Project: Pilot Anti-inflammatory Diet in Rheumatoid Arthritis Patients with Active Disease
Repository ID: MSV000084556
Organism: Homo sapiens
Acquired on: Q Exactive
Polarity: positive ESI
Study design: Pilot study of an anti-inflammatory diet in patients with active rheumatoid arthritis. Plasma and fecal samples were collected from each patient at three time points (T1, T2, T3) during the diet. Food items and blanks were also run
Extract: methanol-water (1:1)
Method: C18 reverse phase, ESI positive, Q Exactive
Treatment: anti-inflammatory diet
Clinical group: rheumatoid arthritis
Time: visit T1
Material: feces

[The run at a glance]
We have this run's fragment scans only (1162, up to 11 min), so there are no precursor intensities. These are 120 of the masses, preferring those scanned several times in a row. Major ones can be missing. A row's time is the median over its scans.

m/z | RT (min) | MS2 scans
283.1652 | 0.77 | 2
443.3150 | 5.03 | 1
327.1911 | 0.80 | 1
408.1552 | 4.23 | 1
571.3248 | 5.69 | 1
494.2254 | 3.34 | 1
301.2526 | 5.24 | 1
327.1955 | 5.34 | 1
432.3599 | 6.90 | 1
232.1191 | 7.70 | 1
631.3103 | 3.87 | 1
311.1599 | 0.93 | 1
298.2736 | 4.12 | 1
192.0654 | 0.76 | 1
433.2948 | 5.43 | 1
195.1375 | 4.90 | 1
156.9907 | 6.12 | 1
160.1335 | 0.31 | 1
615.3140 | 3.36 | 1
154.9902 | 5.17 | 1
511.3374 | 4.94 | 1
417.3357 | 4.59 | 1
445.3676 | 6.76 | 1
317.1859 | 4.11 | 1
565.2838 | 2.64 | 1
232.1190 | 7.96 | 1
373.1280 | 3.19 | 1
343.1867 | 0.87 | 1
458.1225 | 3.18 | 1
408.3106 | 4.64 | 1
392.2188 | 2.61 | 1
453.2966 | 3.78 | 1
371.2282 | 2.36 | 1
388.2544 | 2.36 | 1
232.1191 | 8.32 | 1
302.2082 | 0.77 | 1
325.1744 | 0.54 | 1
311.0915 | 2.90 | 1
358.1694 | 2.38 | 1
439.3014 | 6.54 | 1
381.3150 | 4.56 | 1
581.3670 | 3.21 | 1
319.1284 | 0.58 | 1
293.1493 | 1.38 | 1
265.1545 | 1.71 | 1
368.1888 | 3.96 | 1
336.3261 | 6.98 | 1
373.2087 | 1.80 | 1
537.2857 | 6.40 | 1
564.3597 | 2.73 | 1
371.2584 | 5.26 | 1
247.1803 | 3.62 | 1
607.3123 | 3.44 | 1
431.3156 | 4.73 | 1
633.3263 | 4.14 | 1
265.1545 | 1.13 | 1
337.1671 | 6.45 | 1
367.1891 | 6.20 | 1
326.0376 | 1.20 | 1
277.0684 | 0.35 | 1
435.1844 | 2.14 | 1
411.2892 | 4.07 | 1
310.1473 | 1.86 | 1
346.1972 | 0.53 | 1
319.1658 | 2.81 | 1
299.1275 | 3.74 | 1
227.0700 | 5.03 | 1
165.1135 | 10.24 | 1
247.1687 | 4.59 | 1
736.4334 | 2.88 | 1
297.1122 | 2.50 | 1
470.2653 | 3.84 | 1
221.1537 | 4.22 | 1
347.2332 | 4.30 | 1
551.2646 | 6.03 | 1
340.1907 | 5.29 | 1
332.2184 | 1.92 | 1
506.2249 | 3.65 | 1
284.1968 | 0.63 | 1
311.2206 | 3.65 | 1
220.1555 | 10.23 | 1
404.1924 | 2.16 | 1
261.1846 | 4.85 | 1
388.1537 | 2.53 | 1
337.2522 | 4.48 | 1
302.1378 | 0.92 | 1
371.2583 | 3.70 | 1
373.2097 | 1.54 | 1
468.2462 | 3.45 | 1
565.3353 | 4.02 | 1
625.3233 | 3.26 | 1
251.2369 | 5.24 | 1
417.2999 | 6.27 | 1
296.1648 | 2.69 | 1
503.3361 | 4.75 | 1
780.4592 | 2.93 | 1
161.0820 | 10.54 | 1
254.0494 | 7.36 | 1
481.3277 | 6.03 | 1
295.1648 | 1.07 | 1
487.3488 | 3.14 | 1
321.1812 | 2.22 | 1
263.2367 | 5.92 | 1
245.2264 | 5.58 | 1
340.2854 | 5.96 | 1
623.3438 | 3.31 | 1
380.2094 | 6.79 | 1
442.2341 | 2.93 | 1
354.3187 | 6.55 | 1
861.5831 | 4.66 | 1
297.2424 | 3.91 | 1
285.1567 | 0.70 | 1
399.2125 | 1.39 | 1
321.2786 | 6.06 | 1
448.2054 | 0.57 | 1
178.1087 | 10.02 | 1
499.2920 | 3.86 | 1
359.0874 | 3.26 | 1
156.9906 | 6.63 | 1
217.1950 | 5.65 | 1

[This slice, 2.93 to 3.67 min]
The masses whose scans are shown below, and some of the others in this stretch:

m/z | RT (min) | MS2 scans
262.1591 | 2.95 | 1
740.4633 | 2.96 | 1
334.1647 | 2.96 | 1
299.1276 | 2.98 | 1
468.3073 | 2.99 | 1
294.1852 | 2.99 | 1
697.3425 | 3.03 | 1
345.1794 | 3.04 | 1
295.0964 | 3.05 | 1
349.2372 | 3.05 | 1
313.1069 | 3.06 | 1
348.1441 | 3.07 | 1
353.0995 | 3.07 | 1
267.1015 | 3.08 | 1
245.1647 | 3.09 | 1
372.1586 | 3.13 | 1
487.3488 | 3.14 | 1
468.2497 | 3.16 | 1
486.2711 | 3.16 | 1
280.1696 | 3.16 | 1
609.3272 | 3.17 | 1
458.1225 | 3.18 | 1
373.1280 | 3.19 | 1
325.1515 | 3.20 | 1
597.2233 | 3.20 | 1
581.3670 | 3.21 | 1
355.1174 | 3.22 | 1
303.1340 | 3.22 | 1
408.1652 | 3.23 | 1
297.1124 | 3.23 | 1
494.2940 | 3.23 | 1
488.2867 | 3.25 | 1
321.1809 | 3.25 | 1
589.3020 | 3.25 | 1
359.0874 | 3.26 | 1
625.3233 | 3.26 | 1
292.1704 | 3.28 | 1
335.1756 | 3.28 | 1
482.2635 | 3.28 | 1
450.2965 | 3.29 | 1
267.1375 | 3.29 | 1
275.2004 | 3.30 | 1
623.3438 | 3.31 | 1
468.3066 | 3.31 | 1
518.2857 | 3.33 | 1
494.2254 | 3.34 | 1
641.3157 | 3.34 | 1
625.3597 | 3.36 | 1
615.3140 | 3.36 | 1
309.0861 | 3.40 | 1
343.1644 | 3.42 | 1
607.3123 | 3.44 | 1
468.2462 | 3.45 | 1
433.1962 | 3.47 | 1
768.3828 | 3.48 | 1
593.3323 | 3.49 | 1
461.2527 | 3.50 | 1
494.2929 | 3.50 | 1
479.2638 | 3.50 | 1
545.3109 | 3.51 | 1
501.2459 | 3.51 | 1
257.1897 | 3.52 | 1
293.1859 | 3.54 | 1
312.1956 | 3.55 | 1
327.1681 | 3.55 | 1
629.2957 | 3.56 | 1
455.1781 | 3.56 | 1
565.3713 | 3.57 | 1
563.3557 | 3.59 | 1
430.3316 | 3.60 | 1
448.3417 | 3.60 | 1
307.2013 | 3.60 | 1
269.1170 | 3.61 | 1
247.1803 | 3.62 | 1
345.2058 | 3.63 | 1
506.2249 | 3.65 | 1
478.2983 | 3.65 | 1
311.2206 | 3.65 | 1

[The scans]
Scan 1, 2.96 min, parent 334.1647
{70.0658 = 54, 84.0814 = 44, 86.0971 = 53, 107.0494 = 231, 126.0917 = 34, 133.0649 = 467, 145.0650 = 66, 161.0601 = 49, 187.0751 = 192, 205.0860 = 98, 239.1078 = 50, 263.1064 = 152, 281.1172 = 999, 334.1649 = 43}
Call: C18H24NO5+; most likely C18H20O5 as [M+NH4]+. No structure assigned. (p = 0.97).
Peak assignments: 107.0494 = C7H7O+ | 133.0649 = C9H9O+ | 145.0650 = C10H9O+ | 161.0601 = C10H9O2+ | 187.0751 = C12H11O2+ | 205.0860 = C12H13O3+ | 239.1078 = C16H15O2+ | 263.1064 = C18H15O2+ | 281.1172 = C18H17O3+ (2 H2O + NH3 lost) | 334.1649 = C18H24NO5+ (precursor)

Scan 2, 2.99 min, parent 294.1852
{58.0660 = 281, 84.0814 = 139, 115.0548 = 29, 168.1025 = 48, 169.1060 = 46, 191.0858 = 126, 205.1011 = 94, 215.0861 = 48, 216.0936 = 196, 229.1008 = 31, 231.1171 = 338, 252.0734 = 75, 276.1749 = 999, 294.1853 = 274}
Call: [M+H]+ of C20H23NO, probably E-10-Hydroxyamitriptyline, CN(C)CCC=C1c2ccccc2CC(O)c2ccccc21. (p = 0.71).
Structure candidates for C20H23NO [M+H]+, most likely first: E-10-Hydroxyamitriptyline, CN(C)CCC=C1c2ccccc2CC(O)c2ccccc21 71% | CN(C)CCCC1(O)c2ccccc2C=Cc2ccccc21 5% | other 24%
Peak assignments: 58.0660 = C3H8N+ dimethyliminium | 84.0814 = C5H10N+ | 191.0858 = C15H11+ | 205.1011 = C16H13+ (C4H11NO lost) | 216.0936 = C17H12+• | 231.1171 = C18H15+ | 276.1749 = C20H22N+ (H2O lost) | 294.1853 = C20H24NO+ (precursor)

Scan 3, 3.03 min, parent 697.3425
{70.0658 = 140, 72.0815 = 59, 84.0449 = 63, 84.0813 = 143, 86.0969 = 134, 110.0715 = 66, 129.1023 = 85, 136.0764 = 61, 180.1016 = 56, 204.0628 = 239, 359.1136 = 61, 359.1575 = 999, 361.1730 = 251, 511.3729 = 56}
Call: Fragments with one fitting formula: 136.0764 C8H10NO+, 129.1023 C6H13N2O+, 110.0715 C5H8N3+, 86.0969 C5H12N+, 84.0813 C5H10N+, 84.0449 C4H6NO+, 70.0658 C4H8N+.

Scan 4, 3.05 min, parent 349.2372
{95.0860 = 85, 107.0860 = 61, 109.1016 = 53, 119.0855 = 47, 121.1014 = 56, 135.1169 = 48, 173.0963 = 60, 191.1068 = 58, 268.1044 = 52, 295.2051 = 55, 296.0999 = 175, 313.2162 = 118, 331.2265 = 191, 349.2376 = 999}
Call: C21H33O4+; most likely C21H32O4 as [M+H]+. No structure assigned. (p = 0.82).
Structure candidates for C21H32O4 [M+H]+, most likely first: CC(O)C1CCC2C3=CC(=O)C4CC(O)C(O)CC4(C)C3CCC21C 44% | Alfadolone, CC12CC(=O)C3C(CCC4CC(O)CCC43C)C1CCC2C(=O)CO 13% | CC(=O)C1(O)CCC2C3CCC4CC(O)CCC4(C)C3C(=O)CC21C 11% | CC(=O)C1CCC2C3CCC4CC(O)C(O)CC4(C)C3C(=O)CC12C 6% | other 26%
Peak assignments: 95.0860 = C7H11+ | 107.0860 = C8H11+ | 109.1016 = C8H13+ | 119.0855 = C9H11+ | 121.1014 = C9H13+ | 135.1169 = C10H15+ | 173.0963 = C12H13O+ | 191.1068 = C12H15O2+ | 295.2051 = C21H27O+ (3 H2O lost) | 313.2162 = C21H29O2+ (2 H2O lost) | 331.2265 = C21H31O3+ (H2O lost) | 349.2376 = C21H33O4+ (precursor)

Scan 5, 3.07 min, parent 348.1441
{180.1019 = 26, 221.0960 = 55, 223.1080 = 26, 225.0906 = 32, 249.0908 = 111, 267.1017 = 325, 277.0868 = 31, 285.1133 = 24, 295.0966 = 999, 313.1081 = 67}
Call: Composition C18H22NO6+; not identified further. (p = 0.99).
Peak assignments: 221.0960 = C16H13O+ | 249.0908 = C17H13O2+ | 267.1017 = C17H15O3+ | 295.0966 = C18H15O4+ (2 H2O + NH3 lost) | 313.1081 = C18H17O5+ (H2O + NH3 lost)

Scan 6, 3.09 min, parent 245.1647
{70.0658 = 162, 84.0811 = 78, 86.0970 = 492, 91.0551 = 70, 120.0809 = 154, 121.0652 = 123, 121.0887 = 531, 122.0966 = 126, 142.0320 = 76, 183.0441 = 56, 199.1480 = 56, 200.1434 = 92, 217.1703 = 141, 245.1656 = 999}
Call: Tentative composition C15H21N2O+. (p = 0.82).
Peak assignments: 70.0658 = C4H8N+ | 84.0811 = C5H10N+ | 86.0970 = C5H12N+ | 91.0551 = C7H7+ | 120.0809 = C8H10N+ | 121.0652 = C8H9O+ | 121.0887 = C8H11N+• | 122.0966 = C8H12N+ | 200.1434 = C14H18N+ (CH3NO lost) | 217.1703 = C14H21N2+ (CO lost) | 245.1656 = C15H21N2O+ (precursor)

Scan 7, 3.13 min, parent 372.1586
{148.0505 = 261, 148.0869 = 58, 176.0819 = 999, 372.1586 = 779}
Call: C19H22ClN5O, seen as [M+H]+; assigned to Trazodone, O=c1n(CCCN2CCN(c3cccc(Cl)c3)CC2)nc2ccccn12. (p = 1.00).
Structure candidates for C19H22ClN5O [M+H]+, most likely first: Trazodone, O=c1n(CCCN2CCN(c3cccc(Cl)c3)CC2)nc2ccccn12 100% | other 0%
Peak assignments: 148.0505 = C7H6N3O+ (piece *Cn1nc2ccccn2c1=O) | 148.0869 = C8H10N3+ | 176.0819 = C9H10N3O+ (piece *CCCn1nc2ccccn2c1=O) | 372.1586 = C19H23ClN5O+ (precursor)

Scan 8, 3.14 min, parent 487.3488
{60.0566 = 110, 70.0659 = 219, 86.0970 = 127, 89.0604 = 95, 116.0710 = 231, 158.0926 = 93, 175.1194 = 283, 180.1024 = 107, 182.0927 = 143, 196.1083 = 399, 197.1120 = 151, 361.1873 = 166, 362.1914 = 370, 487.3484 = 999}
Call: Fragments with one fitting formula: 158.0926 C6H12N3O2+, 116.0710 C5H10NO2+, 89.0604 C4H9O2+, 86.0970 C5H12N+. Commonly read as 89.0604 (polyethylene glycol unit), 86.0970 (leucine or isoleucine immonium), though other structures fit.

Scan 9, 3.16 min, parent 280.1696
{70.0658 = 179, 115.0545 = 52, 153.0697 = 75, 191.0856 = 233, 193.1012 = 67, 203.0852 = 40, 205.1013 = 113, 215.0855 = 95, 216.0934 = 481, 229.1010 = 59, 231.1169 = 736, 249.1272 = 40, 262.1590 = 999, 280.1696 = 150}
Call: Neutral formula C19H21NO ([M+H]+); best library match E-10-Hydroxynortriptyline, SMILES CNCCC=C1c2ccccc2CC(O)c2ccccc21. Stereochemistry is not determined.
Peak assignments: 70.0658 = C4H8N+ | 115.0545 = C9H7+ | 153.0697 = C12H9+ | 191.0856 = C15H11+ (C4H11NO lost) | 193.1012 = C15H13+ (C4H9NO lost) | 203.0852 = C16H11+ | 205.1013 = C16H13+ (C3H9NO lost) | 216.0934 = C17H12+• | 231.1169 = C18H15+ | 262.1590 = C19H20N+ (H2O lost) | 280.1696 = C19H22NO+ (precursor)

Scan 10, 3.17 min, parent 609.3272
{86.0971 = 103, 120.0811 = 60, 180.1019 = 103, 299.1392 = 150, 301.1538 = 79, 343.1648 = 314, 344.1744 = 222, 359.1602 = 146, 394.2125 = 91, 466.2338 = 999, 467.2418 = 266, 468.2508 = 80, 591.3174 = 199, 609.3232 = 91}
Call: C33H45N4O7+; most likely C33H44N4O7 as [M+H]+. No structure assigned. (p = 0.96).
Peak assignments: 86.0971 = C5H12N+ | 120.0811 = C8H10N+ | 180.1019 = C10H14NO2+ | 299.1392 = C17H19N2O3+ | 343.1648 = C19H23N2O4+ | 344.1744 = C19H24N2O4+• | 359.1602 = C19H23N2O5+ | 394.2125 = C23H28N3O3+ | 466.2338 = C26H32N3O5+ | 467.2418 = C26H33N3O5+• | 468.2508 = C26H34N3O5+ | 591.3174 = C33H43N4O6+ (H2O lost) | 609.3232 = C33H45N4O7+ (precursor)

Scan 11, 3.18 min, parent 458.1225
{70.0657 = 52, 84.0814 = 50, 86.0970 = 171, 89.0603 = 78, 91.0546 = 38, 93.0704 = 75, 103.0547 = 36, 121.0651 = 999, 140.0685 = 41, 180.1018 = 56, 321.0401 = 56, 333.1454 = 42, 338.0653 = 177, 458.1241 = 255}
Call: Tentative formulas, best first: C18H24N3O9S+, score 0.73. If right, neutral C18H23N3O9S, [M+H]+. Under C18H24N3O9S+: assigned product ions: 338.0653 C10H16N3O8S+, 333.1454 C17H21N2O5+, 321.0401 C10H13N2O8S+, 180.1018 C10H14NO2+, 121.0651 C8H9O+, 93.0704 C7H9+, 89.0603 C4H9O2+, 86.0970 C5H12N+, 84.0814 C5H10N+, 70.0657 C4H8N+.

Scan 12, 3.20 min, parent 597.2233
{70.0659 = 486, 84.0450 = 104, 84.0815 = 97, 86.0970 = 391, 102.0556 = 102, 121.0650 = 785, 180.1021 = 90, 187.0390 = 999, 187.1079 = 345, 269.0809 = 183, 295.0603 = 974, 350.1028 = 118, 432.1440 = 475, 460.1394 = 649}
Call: C34H33N2O8+; most likely C34H32N2O8 as [M+H]+. No structure assigned. (p = 0.95).
Structure candidates for C34H32N2O8 [M+H]+, most likely first: Cannabisin B, O=C(NCCc1ccc(O)cc1)C1=Cc2cc(O)c(O)cc2C(c2ccc(O)c(O)c2)C1C(=O)NCCc1ccc(O)cc1 52% | O=C(C=C1c2ccc(O)c(O)c2C(c2ccc(O)c(O)c2)C1C(=O)NCCc1ccc(O)cc1)NCCc1ccc(O)cc1 5% | O=C(C=C1c2cc(O)c(O)cc2C(c2ccc(O)c(O)c2)C1C(=O)NCCc1ccc(O)cc1)NCCc1ccc(O)cc1 4% | O=C(NCCc1ccc(O)cc1)C1C(=Cc2ccc(O)c(O)c2)C(=O)N(CCc2ccc(O)cc2)C1c1ccc(O)c(O)c1 3% | other 36%
Peak assignments: 70.0659 = C4H8N+ | 84.0450 = C4H6NO+ | 84.0815 = C5H10N+ | 86.0970 = C5H12N+ | 102.0556 = C4H8NO2+ | 121.0650 = C8H9O+ | 180.1021 = C10H14NO2+ | 187.0390 = C11H7O3+ | 187.1079 = C8H15N2O3+ | 269.0809 = C16H13O4+ | 295.0603 = C17H11O5+ | 350.1028 = C20H16NO5+ | 432.1440 = C25H22NO6+ | 460.1394 = C26H22NO7+

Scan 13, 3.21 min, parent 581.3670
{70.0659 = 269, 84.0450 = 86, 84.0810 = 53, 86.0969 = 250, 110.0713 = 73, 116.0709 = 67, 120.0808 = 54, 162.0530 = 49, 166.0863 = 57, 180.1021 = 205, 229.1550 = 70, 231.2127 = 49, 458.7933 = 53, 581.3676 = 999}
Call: Fragments with one fitting formula: 120.0808 C8H10N+, 116.0709 C5H10NO2+, 110.0713 C5H8N3+, 86.0969 C5H12N+, 84.0810 C5H10N+, 84.0450 C4H6NO+. Commonly read as 120.0808 (phenylalanine immonium), 110.0713 (histidine immonium), 86.0969 (leucine or isoleucine immonium), though other structures fit.

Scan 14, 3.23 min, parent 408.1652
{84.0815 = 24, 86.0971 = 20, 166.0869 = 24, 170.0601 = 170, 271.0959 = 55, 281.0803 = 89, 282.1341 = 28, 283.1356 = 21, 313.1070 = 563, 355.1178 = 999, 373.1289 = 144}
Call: C20H26NO8+; most likely C20H22O8 as [M+NH4]+. No structure assigned. (p = 0.96).
Structure candidates for C20H22O8 [M+NH4]+, most likely first: COc1cc(CCC(=O)O)cc(-c2cc(CCC(=O)O)cc(OC)c2O)c1O 19% | other 81%
Peak assignments: 170.0601 = C11H8NO+ | 313.1070 = C18H17O5+ | 355.1178 = C20H19O6+ (2 H2O + NH3 lost) | 373.1289 = C20H21O7+ (H2O + NH3 lost)

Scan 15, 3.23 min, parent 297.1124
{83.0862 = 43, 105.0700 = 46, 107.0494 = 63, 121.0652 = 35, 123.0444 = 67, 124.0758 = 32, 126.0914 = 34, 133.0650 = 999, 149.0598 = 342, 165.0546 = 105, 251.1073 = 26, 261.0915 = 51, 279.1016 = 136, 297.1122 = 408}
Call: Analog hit: Enterolactone | O=C1OCC(Cc2cccc(O)c2)C1Cc1cccc(O)c1 | [M+H-H2O]+ | delta +15.9949 | +O. Ion formula C18H17O4+. Probably an extra oxygen (hydroxylated or oxidized form); the site is not known. The link is tentative.
Peak assignments: 105.0700 = C8H9+ | 107.0494 = C7H7O+ | 121.0652 = C8H9O+ | 123.0444 = C7H7O2+ | 133.0650 = C9H9O+ | 149.0598 = C9H9O2+ | 165.0546 = C9H9O3+ | 251.1073 = C17H15O2+ (CH2O2 lost) | 261.0915 = C18H13O2+ (2 H2O lost) | 279.1016 = C18H15O3+ (H2O lost) | 297.1122 = C18H17O4+ (precursor)

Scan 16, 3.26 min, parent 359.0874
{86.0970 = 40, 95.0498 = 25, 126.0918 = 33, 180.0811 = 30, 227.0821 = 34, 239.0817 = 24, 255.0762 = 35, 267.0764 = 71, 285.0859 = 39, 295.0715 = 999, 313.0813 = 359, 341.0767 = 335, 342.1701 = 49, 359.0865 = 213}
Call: C17H15N2O7+; most likely C17H14N2O7 as [M+H]+. No structure assigned. (p = 0.82).
Peak assignments: 267.0764 = C15H11N2O3+ (C2H4O4 lost) | 295.0715 = C16H11N2O4+ (CH2O2 + H2O lost) | 341.0767 = C17H13N2O6+ (H2O lost) | 359.0865 = C17H15N2O7+ (precursor)

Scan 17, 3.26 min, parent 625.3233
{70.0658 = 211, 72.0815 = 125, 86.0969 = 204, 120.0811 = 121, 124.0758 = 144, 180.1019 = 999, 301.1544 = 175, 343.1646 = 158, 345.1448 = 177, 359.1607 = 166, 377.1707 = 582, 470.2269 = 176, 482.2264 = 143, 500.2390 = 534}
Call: C33H45N4O8+; most likely C33H44N4O8 as [M+H]+. No structure assigned. (p = 0.81).
Peak assignments: 70.0658 = C4H8N+ | 72.0815 = C4H10N+ | 86.0969 = C5H12N+ | 120.0811 = C8H10N+ | 124.0758 = C7H10NO+ | 180.1019 = C10H14NO2+ | 301.1544 = C17H21N2O3+ | 345.1448 = C18H21N2O5+ | 359.1607 = C19H23N2O5+ | 377.1707 = C19H25N2O6+ | 500.2390 = C26H34N3O7+

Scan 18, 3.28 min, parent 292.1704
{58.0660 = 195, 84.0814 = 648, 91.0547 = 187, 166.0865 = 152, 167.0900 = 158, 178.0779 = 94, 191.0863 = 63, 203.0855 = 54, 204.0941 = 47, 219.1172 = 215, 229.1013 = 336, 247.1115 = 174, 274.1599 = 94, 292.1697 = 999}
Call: C20H22NO+; most likely C20H21NO as [M+H]+. No structure assigned. (p = 0.90).
Structure candidates for C20H21NO [M+H]+, most likely first: CN(C)CCC=C1c2ccccc2C2OC2c2ccccc21 24% | CN(C)CCC=C1c2ccccc2CC(=O)c2ccccc21 (in silico) 14% | other 62%
Peak assignments: 58.0660 = C3H8N+ | 84.0814 = C5H10N+ | 91.0547 = C7H7+ | 178.0779 = C14H10+• | 191.0863 = C15H11+ | 203.0855 = C16H11+ (C4H11NO lost) | 219.1172 = C17H15+ (C3H7NO lost) | 229.1013 = C18H13+ | 247.1115 = C18H15O+ (C2H7N lost) | 274.1599 = C20H20N+ (H2O lost) | 292.1697 = C20H22NO+ (precursor)

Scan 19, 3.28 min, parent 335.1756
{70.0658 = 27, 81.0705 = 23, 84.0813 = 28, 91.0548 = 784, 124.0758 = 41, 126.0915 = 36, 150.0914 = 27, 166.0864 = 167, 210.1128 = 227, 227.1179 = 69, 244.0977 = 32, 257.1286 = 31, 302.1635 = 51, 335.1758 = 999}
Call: C21H23N2O2+; most likely C21H22N2O2 as [M+H]+. No structure assigned. (p = 0.80).
Peak assignments: 91.0548 = C7H7+ | 124.0758 = C7H10NO+ | 126.0915 = C7H12NO+ | 166.0864 = C9H12NO2+ | 227.1179 = C14H15N2O+ | 335.1758 = C21H23N2O2+ (precursor)

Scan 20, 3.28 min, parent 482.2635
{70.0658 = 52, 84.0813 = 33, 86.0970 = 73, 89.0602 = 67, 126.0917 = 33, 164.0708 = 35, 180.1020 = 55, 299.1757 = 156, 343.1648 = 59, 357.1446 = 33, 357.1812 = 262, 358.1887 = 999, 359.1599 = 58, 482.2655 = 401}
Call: Fragments with one fitting formula: 89.0602 C4H9O2+, 86.0970 C5H12N+, 70.0658 C4H8N+.

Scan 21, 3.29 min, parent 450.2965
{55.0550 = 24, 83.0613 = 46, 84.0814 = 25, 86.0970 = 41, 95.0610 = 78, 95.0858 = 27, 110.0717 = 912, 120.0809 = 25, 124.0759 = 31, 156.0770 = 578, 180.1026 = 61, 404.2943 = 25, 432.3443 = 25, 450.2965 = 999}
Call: Composition C24H40N3O5+; not identified further. (p = 0.99).
Peak assignments: 83.0613 = C4H7N2+ | 86.0970 = C5H12N+ | 95.0610 = C5H7N2+ | 110.0717 = C5H8N3+ | 156.0770 = C6H10N3O2+ | 180.1026 = C10H14NO2+ | 450.2965 = C24H40N3O5+ (precursor)

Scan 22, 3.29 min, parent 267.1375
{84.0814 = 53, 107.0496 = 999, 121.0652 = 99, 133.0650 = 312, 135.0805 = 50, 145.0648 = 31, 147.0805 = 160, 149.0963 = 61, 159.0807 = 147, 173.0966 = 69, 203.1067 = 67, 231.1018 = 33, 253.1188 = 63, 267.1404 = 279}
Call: C18H19O2+; most likely C18H18O2 as [M+H]+. No structure assigned. (p = 0.75).
Structure candidates for C18H18O2 [M+H]+, most likely first: 4b,5,6,10b,11,12-hexahydrochrysene-2,8-diol, Oc1ccc2c(c1)CCC1c3ccc(O)cc3CCC21 8% | Oc1ccc2c(c1)CCC1(C2)Cc2ccc(O)cc2C1 5% | Oc1ccc2c(c1)CC1(CC2)Cc2ccc(O)cc2C1 4% | other 83%
Peak assignments: 107.0496 = C7H7O+ | 121.0652 = C8H9O+ | 133.0650 = C9H9O+ | 135.0805 = C9H11O+ | 147.0805 = C10H11O+ | 149.0963 = C10H13O+ | 159.0807 = C11H11O+ | 173.0966 = C12H13O+ (C6H6O lost) | 203.1067 = C13H15O2+ (C5H4 lost) | 267.1404 = C18H19O2+ (precursor)

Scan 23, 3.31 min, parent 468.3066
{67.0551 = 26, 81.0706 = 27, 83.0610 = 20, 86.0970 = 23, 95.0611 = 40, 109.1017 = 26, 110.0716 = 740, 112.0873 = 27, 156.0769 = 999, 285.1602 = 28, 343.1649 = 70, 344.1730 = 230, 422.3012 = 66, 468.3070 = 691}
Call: C24H42N3O6+; most likely C24H41N3O6 as [M+H]+. No structure assigned. (p = 0.94).
Peak assignments: 95.0611 = C5H7N2+ | 110.0716 = C5H8N3+ | 156.0769 = C6H10N3O2+ | 422.3012 = C23H40N3O4+ (CH2O2 lost) | 468.3070 = C24H42N3O6+ (precursor)

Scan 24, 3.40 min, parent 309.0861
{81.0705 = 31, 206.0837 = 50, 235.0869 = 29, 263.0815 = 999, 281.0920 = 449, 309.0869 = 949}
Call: [M+H]+ of C17H12N2O4, probably Flazin, O=C(O)c1cc2c([nH]c3ccccc32)c(-c2ccc(CO)o2)n1. (p = 0.76).
Structure candidates for C17H12N2O4 [M+H]+, most likely first: Flazin, O=C(O)c1cc2c([nH]c3ccccc32)c(-c2ccc(CO)o2)n1 76% | other 24%
Peak assignments: 263.0815 = C16H11N2O2+ (CH2O2 lost) | 281.0920 = C16H13N2O3+ (CO lost) | 309.0869 = C17H13N2O4+ (precursor)

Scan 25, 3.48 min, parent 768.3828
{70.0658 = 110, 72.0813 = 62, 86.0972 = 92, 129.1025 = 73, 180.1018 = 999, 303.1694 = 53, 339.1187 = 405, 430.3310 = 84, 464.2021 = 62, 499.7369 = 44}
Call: Fragments with one fitting formula: 129.1025 C6H13N2O+, 86.0972 C5H12N+, 72.0813 C4H10N+, 70.0658 C4H8N+.

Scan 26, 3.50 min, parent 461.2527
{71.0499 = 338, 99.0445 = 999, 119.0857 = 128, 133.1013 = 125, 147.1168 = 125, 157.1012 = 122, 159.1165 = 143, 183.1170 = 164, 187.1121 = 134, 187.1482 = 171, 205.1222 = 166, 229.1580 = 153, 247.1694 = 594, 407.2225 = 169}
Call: C26H37O7+; most likely C26H36O7 as [M+H]+. No structure assigned. (p = 0.74).
Peak assignments: 71.0499 = C4H7O+ | 99.0445 = C5H7O2+ | 119.0857 = C9H11+ | 133.1013 = C10H13+ | 147.1168 = C11H15+ | 157.1012 = C12H13+ | 159.1165 = C12H15+ | 183.1170 = C14H15+ | 187.1121 = C13H15O+ | 187.1482 = C14H19+ | 205.1222 = C13H17O2+ | 247.1694 = C16H23O2+ | 407.2225 = C26H31O4+ (3 H2O lost)

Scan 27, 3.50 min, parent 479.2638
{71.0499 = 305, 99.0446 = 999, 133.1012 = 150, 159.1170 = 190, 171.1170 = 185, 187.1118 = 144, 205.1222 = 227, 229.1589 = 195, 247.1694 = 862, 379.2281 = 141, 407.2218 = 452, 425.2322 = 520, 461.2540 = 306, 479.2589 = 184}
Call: C26H39O8+; most likely C26H38O8 as [M+H]+. No structure assigned. (p = 0.82).
Peak assignments: 71.0499 = C4H7O+ | 99.0446 = C5H7O2+ | 133.1012 = C10H13+ | 159.1170 = C12H15+ | 171.1170 = C13H15+ | 187.1118 = C13H15O+ | 205.1222 = C13H17O2+ | 229.1589 = C16H21O+ | 247.1694 = C16H23O2+ | 379.2281 = C25H31O3+ | 407.2218 = C26H31O4+ | 425.2322 = C26H33O5+ (3 H2O lost) | 461.2540 = C26H37O7+ (H2O lost)

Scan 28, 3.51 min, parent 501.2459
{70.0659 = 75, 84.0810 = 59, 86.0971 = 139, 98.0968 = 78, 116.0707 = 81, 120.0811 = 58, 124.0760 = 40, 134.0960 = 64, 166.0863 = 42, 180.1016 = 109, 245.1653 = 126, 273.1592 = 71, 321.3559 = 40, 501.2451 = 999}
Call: Elutes with scan 27, and the two masses fit one molecule, C26H38O8, as [M+H]+ there and [M+Na]+ here. Going by this scan only: Fragments with one fitting formula: 124.0760 C7H10NO+, 120.0811 C8H10N+, 116.0707 C5H10NO2+, 98.0968 C6H12N+, 86.0971 C5H12N+, 84.0810 C5H10N+. Commonly read as 120.0811 (phenylalanine immonium), 86.0971 (leucine or isoleucine immonium), 84.0810 (lysine or pipecolate immonium), though other structures fit.

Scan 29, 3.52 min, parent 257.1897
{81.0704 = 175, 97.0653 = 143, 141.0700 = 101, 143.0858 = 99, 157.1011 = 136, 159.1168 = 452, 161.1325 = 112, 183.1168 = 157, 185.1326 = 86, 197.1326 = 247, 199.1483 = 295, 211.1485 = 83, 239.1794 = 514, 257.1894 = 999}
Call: Composition C18H25O+; not identified further. (p = 1.00).
Peak assignments: 81.0704 = C6H9+ | 97.0653 = C6H9O+ | 141.0700 = C11H9+ | 143.0858 = C11H11+ | 157.1011 = C12H13+ | 159.1168 = C12H15+ (C6H10O lost) | 161.1325 = C12H17+ (C6H8O lost) | 183.1168 = C14H15+ (C4H10O lost) | 185.1326 = C14H17+ (C4H8O lost) | 197.1326 = C15H17+ (C3H8O lost) | 199.1483 = C15H19+ (C3H6O lost) | 211.1485 = C16H19+ (C2H6O lost) | 239.1794 = C18H23+ (H2O lost) | 257.1894 = C18H25O+ (precursor)

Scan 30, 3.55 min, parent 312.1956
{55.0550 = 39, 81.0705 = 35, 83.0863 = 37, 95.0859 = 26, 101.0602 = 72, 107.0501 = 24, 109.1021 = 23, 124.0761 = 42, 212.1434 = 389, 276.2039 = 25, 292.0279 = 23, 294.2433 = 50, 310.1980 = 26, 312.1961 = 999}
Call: C20H26NO2+; most likely C20H25NO2 as [M+H]+. No structure assigned. (p = 0.86).
Peak assignments: 55.0550 = C4H7+ | 81.0705 = C6H9+ | 83.0863 = C6H11+ | 95.0859 = C7H11+ | 101.0602 = C5H9O2+ | 107.0501 = C7H7O+ | 109.1021 = C8H13+ | 124.0761 = C7H10NO+ | 212.1434 = C15H18N+ | 312.1961 = C20H26NO2+ (precursor)

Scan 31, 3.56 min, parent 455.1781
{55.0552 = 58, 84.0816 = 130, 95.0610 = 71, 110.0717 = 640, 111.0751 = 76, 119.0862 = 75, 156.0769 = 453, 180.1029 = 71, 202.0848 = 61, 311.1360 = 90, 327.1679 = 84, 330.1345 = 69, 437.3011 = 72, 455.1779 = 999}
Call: C22H28N2NaO7+; most likely C22H28N2O7 as [M+Na]+. No structure assigned. This scan alone may not settle the call. (p = 0.75).
Peak assignments: 55.0552 = C4H7+ | 84.0816 = C5H10N+ | 95.0610 = C5H7N2+ | 119.0862 = C9H11+ | 180.1029 = C10H14NO2+ | 202.0848 = C10H13NNaO2+ | 311.1360 = C15H21NO6+• | 327.1679 = C17H24N2NaO3+ | 330.1345 = C18H20NO5+ | 455.1779 = C22H28N2NaO7+ (precursor)

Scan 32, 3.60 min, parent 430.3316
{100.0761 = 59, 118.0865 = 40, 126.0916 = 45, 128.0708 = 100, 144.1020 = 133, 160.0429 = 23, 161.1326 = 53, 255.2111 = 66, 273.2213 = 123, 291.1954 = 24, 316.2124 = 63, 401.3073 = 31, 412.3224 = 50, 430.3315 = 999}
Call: Composition C27H44NO3+; not identified further. (p = 0.99).
Peak assignments: 100.0761 = C5H10NO+ | 118.0865 = C5H12NO2+ | 126.0916 = C7H12NO+ | 128.0708 = C6H10NO2+ | 144.1020 = C7H14NO2+ | 161.1326 = C12H17+ | 255.2111 = C19H27+ | 273.2213 = C19H29O+ | 291.1954 = C18H27O3+ | 412.3224 = C27H42NO2+ (H2O lost) | 430.3315 = C27H44NO3+ (precursor)

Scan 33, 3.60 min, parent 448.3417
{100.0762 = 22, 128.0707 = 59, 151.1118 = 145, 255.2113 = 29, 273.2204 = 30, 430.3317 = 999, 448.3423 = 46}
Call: Composition C27H46NO4+; not identified further. (p = 1.00).
Peak assignments: 128.0707 = C6H10NO2+ | 151.1118 = C10H15O+ | 430.3317 = C27H44NO3+ (H2O lost) | 448.3423 = C27H46NO4+ (precursor)

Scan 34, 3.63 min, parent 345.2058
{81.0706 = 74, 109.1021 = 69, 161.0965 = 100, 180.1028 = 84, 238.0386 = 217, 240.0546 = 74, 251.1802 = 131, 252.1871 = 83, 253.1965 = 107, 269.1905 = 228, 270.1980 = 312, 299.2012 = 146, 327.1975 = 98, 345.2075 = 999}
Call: Composition C21H29O4+; not identified further. (p = 0.99).
Structure candidates for C21H32O6 [M+H-2H2O]+, most likely first: CC12CCC(O)CC1CCC1C2C(=O)CC2(C)C1CCC2(O)C(O)C(=O)O 10% | other 90%
Peak assignments: 81.0706 = C6H9+ | 109.1021 = C8H13+ | 161.0965 = C11H13O+ | 251.1802 = C19H23+ (C2H6O4 lost) | 252.1871 = C19H24+• | 253.1965 = C19H25+ (C2H4O4 lost) | 269.1905 = C19H25O+ (C2H4O3 lost) | 270.1980 = C19H26O+• | 299.2012 = C20H27O2+ (CH2O2 lost) | 345.2075 = C21H29O4+ (precursor)

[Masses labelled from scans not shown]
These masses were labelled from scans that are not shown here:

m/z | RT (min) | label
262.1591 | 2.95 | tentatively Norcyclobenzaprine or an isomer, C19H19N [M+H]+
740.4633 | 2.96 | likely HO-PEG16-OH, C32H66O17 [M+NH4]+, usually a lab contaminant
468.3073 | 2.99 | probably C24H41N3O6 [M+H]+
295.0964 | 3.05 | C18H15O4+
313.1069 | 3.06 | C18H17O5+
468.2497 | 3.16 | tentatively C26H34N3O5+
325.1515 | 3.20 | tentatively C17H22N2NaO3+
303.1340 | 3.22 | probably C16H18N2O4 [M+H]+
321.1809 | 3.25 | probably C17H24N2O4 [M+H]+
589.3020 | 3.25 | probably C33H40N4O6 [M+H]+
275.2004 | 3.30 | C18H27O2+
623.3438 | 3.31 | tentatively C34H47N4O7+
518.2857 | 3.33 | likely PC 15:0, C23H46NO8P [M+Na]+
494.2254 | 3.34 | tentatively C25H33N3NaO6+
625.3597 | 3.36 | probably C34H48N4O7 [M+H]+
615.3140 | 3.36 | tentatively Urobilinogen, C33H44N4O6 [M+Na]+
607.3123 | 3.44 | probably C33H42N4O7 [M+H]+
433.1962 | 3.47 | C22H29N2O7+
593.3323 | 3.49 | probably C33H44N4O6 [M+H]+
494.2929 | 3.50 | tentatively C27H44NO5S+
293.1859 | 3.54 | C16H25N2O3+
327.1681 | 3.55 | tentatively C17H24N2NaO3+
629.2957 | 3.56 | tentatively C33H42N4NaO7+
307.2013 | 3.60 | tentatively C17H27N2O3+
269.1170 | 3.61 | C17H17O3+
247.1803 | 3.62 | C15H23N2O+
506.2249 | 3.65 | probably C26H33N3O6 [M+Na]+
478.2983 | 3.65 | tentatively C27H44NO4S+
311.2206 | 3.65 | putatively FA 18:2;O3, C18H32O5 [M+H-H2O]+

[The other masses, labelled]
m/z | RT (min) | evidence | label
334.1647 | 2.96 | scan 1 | probably C18H20O5 [M+NH4]+
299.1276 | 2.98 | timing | probably [M+H-H2O]+ of the molecule that gives 334.1647 (C18H20O5)
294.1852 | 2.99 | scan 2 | likely E-10-Hydroxyamitriptyline, C20H23NO [M+H]+
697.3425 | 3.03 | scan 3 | unassigned
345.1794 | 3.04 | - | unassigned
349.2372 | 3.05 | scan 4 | probably C21H32O4 [M+H]+
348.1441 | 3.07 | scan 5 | C18H22NO6+
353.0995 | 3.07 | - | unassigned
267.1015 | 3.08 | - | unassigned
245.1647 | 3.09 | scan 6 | tentatively C15H21N2O+
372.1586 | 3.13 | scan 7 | Trazodone, C19H22ClN5O [M+H]+
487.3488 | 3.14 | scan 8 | unassigned
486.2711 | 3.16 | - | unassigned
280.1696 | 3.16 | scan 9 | putatively E-10-Hydroxynortriptyline, C19H21NO [M+H]+
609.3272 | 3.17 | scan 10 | probably C33H44N4O7 [M+H]+
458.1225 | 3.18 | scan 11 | unassigned
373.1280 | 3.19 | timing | probably [M+H-H2O]+ of the molecule that gives 408.1652 (C20H22O8)
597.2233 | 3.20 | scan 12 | probably C34H32N2O8 [M+H]+
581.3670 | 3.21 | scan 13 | unassigned
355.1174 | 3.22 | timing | probably [M+H-2H2O]+ of the molecule that gives 408.1652 (C20H22O8)
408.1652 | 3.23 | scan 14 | probably C20H22O8 [M+NH4]+
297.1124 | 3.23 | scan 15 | C18H17O4+
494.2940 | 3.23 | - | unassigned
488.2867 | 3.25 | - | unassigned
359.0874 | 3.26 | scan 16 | probably C17H14N2O7 [M+H]+
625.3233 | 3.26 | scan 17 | probably C33H44N4O8 [M+H]+
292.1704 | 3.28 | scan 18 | probably C20H21NO [M+H]+
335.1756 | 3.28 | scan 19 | probably C21H22N2O2 [M+H]+
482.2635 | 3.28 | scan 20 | unassigned
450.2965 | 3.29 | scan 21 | C24H40N3O5+
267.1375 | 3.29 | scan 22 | probably C18H18O2 [M+H]+
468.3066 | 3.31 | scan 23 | probably C24H41N3O6 [M+H]+
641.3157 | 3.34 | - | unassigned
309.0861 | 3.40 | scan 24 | likely Flazin, C17H12N2O4 [M+H]+
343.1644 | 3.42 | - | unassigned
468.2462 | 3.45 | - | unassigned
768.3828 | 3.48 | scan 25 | unassigned
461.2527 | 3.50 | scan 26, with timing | probably [M+H-H2O]+ of the molecule that gives 479.2638 (C26H38O8)
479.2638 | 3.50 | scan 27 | probably C26H38O8 [M+H]+
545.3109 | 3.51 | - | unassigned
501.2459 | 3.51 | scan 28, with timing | probably [M+Na]+ of the molecule that gives 479.2638 (C26H38O8)
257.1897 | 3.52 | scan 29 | C18H25O+
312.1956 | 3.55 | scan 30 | probably C20H25NO2 [M+H]+
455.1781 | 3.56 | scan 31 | probably C22H28N2O7 [M+Na]+
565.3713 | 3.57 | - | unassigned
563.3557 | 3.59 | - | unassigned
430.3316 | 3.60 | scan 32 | C27H44NO3+
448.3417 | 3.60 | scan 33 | C27H46NO4+
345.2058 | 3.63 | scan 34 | C21H29O4+

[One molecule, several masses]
- At 2.96 min, 2 masses probably come from one molecule, C18H20O5: 334.1647 [M+NH4]+ and 299.1276 [M+H-H2O]+.
- At 3.23 min, 3 masses probably come from one molecule, C20H22O8: 408.1652 [M+NH4]+, 373.1280 [M+H-H2O]+ and 355.1174 [M+H-2H2O]+.
- At 3.50 min, 3 masses probably come from one molecule, C26H38O8: 479.2638 [M+H]+, 501.2459 [M+Na]+ and 461.2527 [M+H-H2O]+.